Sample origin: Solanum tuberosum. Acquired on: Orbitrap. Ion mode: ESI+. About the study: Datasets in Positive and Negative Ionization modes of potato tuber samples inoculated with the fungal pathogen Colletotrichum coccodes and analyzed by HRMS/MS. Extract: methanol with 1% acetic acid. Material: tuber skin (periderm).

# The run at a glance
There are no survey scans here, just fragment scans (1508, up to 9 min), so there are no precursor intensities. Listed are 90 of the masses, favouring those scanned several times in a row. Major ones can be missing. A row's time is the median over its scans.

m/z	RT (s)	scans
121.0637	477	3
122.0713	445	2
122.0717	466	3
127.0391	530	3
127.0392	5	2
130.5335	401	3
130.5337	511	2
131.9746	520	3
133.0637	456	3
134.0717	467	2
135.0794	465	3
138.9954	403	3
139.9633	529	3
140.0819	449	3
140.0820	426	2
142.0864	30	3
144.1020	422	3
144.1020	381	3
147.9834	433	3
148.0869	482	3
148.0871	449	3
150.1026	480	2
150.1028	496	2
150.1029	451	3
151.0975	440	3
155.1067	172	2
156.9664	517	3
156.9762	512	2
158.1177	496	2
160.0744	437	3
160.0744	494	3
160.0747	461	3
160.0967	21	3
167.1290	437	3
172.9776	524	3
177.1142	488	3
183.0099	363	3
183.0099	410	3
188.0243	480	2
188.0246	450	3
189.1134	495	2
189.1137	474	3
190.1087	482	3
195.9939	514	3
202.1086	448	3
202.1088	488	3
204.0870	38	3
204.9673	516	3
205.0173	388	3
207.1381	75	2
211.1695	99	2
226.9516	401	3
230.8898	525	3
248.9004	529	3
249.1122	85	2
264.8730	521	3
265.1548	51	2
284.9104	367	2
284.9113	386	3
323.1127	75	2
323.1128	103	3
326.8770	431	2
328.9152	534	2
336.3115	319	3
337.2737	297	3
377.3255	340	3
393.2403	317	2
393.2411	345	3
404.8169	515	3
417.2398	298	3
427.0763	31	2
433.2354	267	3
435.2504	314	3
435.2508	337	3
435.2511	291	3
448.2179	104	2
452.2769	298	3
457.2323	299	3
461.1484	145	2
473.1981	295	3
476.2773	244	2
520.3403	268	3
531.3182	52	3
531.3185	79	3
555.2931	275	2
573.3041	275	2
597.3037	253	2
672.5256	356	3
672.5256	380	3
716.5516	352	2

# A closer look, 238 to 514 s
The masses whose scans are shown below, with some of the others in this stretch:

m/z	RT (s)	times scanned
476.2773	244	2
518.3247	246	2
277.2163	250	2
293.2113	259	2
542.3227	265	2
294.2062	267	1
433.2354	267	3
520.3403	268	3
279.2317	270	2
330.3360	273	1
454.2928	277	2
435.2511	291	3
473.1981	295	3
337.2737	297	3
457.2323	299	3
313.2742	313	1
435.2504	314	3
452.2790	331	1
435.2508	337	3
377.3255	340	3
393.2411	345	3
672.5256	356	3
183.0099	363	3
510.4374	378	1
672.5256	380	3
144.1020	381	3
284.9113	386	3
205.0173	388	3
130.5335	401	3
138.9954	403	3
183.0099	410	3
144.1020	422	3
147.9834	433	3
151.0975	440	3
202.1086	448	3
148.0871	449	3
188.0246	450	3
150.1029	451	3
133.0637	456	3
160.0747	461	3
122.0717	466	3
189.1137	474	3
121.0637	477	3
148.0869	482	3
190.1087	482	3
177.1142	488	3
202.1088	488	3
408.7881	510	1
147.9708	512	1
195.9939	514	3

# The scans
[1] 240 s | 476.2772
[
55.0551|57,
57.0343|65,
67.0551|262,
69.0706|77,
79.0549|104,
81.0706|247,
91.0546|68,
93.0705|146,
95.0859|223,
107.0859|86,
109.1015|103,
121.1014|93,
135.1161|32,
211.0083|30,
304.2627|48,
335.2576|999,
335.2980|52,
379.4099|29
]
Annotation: Lipid: LPE 18:3 (C23H42NO7P, [M+H]+).
Assigned peaks: 55.0551 C4H7+; 57.0343 C3H5O+; 67.0551 C5H7+; 69.0706 C5H9+; 79.0549 C6H7+; 81.0706 C6H9+; 91.0546 C7H7+; 93.0705 C7H9+; 95.0859 C7H11+; 107.0859 C8H11+; 109.1015 C8H13+; 121.1014 C9H13+; 304.2627 C20H34NO+; 335.2576 C21H35O3+

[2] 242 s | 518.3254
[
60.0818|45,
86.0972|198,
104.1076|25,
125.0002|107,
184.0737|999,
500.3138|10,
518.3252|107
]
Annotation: [M+H]+ of LPC 18:3, C26H48NO7P (rule-based lipid annotation). The chain is known only by its carbons and double bonds.
Assigned peaks: 60.0818 C3H10N+; 86.0972 C5H12N+; 125.0002 C2H6O4P+; 184.0737 C5H15NO4P+; 518.3252 C26H49NO7P+ precursor

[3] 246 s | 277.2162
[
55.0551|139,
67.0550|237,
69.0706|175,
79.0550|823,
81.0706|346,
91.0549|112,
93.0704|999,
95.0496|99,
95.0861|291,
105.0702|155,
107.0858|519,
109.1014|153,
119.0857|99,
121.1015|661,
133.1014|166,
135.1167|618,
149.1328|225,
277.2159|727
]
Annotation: The ion is C18H29O2+.
Assigned peaks: 55.0551 C4H7+; 67.0550 C5H7+; 69.0706 C5H9+; 79.0550 C6H7+; 81.0706 C6H9+; 91.0549 C7H7+; 93.0704 C7H9+; 95.0496 C6H7O+; 95.0861 C7H11+; 105.0702 C8H9+; 107.0858 C8H11+; 109.1014 C8H13+; 119.0857 C9H11+; 121.1015 C9H13+; 133.1014 C10H13+; 135.1167 C10H15+; 149.1328 C11H17+; 277.2159 C18H29O2+ precursor

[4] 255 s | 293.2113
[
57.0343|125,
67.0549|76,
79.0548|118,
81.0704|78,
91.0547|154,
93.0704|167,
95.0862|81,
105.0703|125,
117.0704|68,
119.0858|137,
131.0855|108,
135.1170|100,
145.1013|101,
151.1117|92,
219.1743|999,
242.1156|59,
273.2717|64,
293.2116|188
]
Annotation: The ion is C18H29O3+.
Assigned peaks: 57.0343 C3H5O+; 67.0549 C5H7+; 79.0548 C6H7+; 81.0704 C6H9+; 91.0547 C7H7+; 93.0704 C7H9+; 95.0862 C7H11+; 105.0703 C8H9+; 117.0704 C9H9+; 119.0858 C9H11+; 131.0855 C10H11+; 135.1170 C10H15+; 145.1013 C11H13+; 151.1117 C10H15O+; 219.1743 C15H23O+ loss of C3H6O2; 293.2116 C18H29O3+ precursor

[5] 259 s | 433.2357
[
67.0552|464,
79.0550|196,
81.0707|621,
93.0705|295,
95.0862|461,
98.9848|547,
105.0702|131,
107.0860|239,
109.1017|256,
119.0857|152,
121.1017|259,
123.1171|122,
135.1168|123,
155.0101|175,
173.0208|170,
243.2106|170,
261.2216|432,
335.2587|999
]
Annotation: C21H38O7P+; most likely C21H37O7P as [M+H]+. No structure assigned. Likely class: Glycerophospholipids.
Assigned peaks: 67.0552 C5H7+; 79.0550 C6H7+; 81.0707 C6H9+; 93.0705 C7H9+; 95.0862 C7H11+; 98.9848 H4O4P+; 105.0702 C8H9+; 107.0860 C8H11+; 109.1017 C8H13+; 119.0857 C9H11+; 121.1017 C9H13+; 123.1171 C9H15+; 135.1168 C10H15+; 155.0101 C3H8O5P+; 173.0208 C3H10O6P+; 243.2106 C18H27+; 261.2216 C18H29O+; 335.2587 C21H35O3+ loss of H3PO4

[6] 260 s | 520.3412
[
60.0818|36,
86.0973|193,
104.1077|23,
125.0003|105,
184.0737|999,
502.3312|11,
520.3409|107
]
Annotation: Fragments are those of a lysophosphatidylcholine. Mass fits LPC 18:2, C26H50NO7P, as [M+H]+.
Assigned peaks: 86.0973 C5H12N+; 125.0003 C2H6O4P+; 184.0737 C5H15NO4P+; 520.3409 C26H51NO7P+ precursor

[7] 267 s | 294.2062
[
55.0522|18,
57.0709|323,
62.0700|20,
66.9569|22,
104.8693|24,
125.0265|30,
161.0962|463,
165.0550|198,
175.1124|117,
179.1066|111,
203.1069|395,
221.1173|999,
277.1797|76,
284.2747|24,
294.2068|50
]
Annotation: The ion is C17H28NO3+.
Assigned peaks: 57.0709 C4H9+; 161.0962 C11H13O+; 165.0550 C9H9O3+; 175.1124 C12H15O+; 179.1066 C11H15O2+; 221.1173 C13H17O3+ loss of C4H11N; 277.1797 C17H25O3+ loss of NH3; 294.2068 C17H28NO3+ precursor

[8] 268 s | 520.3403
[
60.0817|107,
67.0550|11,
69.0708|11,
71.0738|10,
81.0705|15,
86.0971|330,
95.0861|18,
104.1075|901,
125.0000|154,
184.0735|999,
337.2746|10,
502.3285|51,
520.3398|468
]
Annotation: [M+H]+ of LPC 18:2, C26H50NO7P (rule-based lipid annotation).
Assigned peaks: 60.0817 C3H10N+; 86.0971 C5H12N+; 104.1075 C5H14NO+; 125.0000 C2H6O4P+; 184.0735 C5H15NO4P+; 502.3285 C26H49NO6P+ loss of H2O; 520.3398 C26H51NO7P+ precursor

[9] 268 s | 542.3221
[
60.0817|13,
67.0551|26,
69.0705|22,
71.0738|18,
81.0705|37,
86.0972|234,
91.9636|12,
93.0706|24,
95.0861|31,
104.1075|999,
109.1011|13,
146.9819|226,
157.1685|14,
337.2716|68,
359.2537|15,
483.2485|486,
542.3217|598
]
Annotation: Appears at about the same time as scan 6, and together they fit one molecule, C26H50NO7P, as [M+H]+ there and [M+Na]+ here. That would make the ion C26H50NNaO7P+.
Assigned peaks: 86.0972 C5H12N+; 104.1075 C5H14NO+; 146.9819 C2H5NaO4P+; 337.2716 C19H38NaO3+; 483.2485 C23H41NaO7P+ loss of C3H9N; 542.3217 C26H50NNaO7P+ precursor

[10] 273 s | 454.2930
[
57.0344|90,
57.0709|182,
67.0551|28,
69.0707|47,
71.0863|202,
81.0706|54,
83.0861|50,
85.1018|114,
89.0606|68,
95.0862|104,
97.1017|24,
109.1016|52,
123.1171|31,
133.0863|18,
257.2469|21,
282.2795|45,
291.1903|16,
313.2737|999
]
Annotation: Level 3: LPE 16:0 | C21H44NO7P | [M+H]+.
Assigned peaks: 57.0344 C3H5O+; 57.0709 C4H9+; 69.0707 C5H9+; 71.0863 C5H11+; 81.0706 C6H9+; 83.0861 C6H11+; 85.1018 C6H13+; 89.0606 C4H9O2+; 95.0862 C7H11+; 109.1016 C8H13+; 282.2795 C18H36NO+; 313.2737 C19H37O3+

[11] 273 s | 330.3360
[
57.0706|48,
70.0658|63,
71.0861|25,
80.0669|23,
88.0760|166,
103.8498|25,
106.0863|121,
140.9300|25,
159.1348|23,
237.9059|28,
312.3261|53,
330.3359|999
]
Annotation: The ion is C20H44NO2+.
Assigned peaks: 57.0706 C4H9+; 71.0861 C5H11+; 312.3261 C20H42NO+ loss of H2O; 330.3359 C20H44NO2+ precursor

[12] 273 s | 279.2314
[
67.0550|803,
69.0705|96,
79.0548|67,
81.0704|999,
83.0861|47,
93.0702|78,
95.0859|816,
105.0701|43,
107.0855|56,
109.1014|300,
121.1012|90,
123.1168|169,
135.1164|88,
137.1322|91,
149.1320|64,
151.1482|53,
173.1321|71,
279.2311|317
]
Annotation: The ion is C18H31O2+. Likely class: Fatty Acyls.
Assigned peaks: 67.0550 C5H7+; 69.0705 C5H9+; 79.0548 C6H7+; 81.0704 C6H9+; 83.0861 C6H11+; 93.0702 C7H9+; 95.0859 C7H11+; 105.0701 C8H9+; 107.0855 C8H11+; 109.1014 C8H13+; 121.1012 C9H13+; 123.1168 C9H15+; 135.1164 C10H15+; 137.1322 C10H17+; 149.1320 C11H17+; 151.1482 C11H19+; 279.2311 C18H31O2+ precursor

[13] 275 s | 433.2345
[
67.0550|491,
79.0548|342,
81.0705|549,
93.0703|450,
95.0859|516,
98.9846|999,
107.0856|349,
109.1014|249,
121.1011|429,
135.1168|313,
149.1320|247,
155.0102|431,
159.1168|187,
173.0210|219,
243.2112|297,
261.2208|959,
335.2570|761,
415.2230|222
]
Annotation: C21H38O7P+; most likely C21H37O7P as [M+H]+. No structure assigned. Likely class: Glycerophospholipids.
Assigned peaks: 67.0550 C5H7+; 79.0548 C6H7+; 81.0705 C6H9+; 93.0703 C7H9+; 95.0859 C7H11+; 98.9846 H4O4P+; 107.0856 C8H11+; 109.1014 C8H13+; 121.1011 C9H13+; 135.1168 C10H15+; 149.1320 C11H17+; 155.0102 C3H8O5P+; 159.1168 C12H15+; 173.0210 C3H10O6P+; 243.2112 C18H27+; 261.2208 C18H29O+; 335.2570 C21H35O3+ loss of H3PO4; 415.2230 C21H36O6P+ loss of H2O

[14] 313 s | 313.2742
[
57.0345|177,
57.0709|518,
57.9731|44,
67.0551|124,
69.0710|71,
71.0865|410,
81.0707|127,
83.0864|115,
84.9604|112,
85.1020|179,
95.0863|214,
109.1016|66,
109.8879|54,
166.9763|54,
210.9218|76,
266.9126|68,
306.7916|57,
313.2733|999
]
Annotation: Fragments with one fitting formula: 109.1016 C8H13+, 95.0863 C7H11+, 85.1020 C6H13+, 83.0864 C6H11+, 81.0707 C6H9+, 67.0551 C5H7+. No confident formula. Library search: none.

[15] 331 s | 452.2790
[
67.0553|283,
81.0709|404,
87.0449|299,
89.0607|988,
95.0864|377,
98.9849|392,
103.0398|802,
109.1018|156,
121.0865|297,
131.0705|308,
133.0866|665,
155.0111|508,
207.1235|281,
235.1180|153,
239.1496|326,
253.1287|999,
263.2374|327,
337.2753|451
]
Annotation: Fragments with one fitting formula: 133.0866 C6H13O3+, 131.0705 C6H11O3+, 121.0865 C5H13O3+, 109.1018 C8H13+, 103.0398 C4H7O3+, 95.0864 C7H11+, 89.0607 C4H9O2+, 87.0449 C4H7O2+. Possible markers: 133.0866 (polyethylene glycol unit), 89.0607 (polyethylene glycol unit). Tentative formulas, best first: C21H43NO7P+ 0.18. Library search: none.

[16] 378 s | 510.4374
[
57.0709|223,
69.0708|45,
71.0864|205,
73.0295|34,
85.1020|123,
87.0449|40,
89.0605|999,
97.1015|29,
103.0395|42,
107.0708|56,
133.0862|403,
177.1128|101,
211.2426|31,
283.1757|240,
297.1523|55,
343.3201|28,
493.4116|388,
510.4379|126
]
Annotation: C27H60NO7+; most likely C27H56O7 as [M+NH4]+. No structure assigned. Likely class: Organooxygen compounds.
Assigned peaks: 57.0709 C4H9+; 69.0708 C5H9+; 71.0864 C5H11+; 85.1020 C6H13+; 103.0395 C4H7O3+; 107.0708 C4H11O3+; 283.1757 C12H27O7+; 493.4116 C27H57O7+ loss of NH3; 510.4379 C27H60NO7+ precursor
Possible structures for C27H56O7 [M+NH4]+ (probability): CCCCCCCCCCCCCCCOCCOCCOCCOCCOCCOCCO, p=0.50; not listed, p=0.50

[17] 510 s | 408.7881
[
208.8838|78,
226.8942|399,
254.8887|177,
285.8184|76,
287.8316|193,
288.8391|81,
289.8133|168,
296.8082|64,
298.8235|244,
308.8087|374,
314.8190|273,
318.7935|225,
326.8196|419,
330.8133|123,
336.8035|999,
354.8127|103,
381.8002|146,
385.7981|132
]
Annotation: Likely inorganic or metal-containing ion.

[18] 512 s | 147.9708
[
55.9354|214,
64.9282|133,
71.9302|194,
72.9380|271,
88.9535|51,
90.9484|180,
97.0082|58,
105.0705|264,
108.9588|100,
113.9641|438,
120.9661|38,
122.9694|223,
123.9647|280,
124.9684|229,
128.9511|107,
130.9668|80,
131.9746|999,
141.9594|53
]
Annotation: Likely inorganic or metal-containing ion.

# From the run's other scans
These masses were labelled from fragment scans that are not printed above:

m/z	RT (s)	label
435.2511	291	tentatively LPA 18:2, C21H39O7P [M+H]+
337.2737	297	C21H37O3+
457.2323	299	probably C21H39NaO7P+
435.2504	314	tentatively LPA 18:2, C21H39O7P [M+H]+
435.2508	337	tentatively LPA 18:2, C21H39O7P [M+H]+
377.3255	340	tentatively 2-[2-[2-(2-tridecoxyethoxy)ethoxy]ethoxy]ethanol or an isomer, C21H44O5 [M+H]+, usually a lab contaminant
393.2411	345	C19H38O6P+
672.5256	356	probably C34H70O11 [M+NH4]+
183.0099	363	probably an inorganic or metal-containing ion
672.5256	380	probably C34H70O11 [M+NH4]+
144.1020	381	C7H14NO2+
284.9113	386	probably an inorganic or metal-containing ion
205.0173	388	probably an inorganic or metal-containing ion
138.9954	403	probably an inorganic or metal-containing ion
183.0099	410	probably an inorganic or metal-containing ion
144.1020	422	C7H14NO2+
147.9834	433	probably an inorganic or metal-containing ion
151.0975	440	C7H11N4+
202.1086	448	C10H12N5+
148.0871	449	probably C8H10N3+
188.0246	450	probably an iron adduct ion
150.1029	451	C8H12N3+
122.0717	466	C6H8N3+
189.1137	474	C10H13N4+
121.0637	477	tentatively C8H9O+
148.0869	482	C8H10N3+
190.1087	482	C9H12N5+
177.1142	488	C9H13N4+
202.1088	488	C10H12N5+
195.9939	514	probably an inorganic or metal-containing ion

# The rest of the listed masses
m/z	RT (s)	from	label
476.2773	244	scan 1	LPE 18:3, C23H42NO7P [M+H]+
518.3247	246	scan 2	LPC 18:3, C26H48NO7P [M+H]+
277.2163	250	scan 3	C18H29O2+
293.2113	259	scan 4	C18H29O3+
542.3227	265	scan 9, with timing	probably [M+Na]+ of the molecule that gives 520.3403 (LPC 18:2)
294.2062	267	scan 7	C17H28NO3+
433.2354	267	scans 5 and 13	probably C21H37O7P [M+H]+
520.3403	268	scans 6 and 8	LPC 18:2, C26H50NO7P [M+H]+
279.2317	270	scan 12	C18H31O2+
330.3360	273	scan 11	C20H44NO2+
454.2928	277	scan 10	LPE 16:0, C21H44NO7P [M+H]+
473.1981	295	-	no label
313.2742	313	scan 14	no label
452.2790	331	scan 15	no label
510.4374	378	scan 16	probably C27H56O7 [M+NH4]+
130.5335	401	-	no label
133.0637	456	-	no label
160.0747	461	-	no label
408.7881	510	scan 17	probably an inorganic or metal-containing ion
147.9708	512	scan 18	probably an inorganic or metal-containing ion

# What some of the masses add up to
- At 268 s, 2 masses probably come from one molecule, LPC 18:2 (C26H50NO7P): 520.3403 [M+H]+ and 542.3227 [M+Na]+.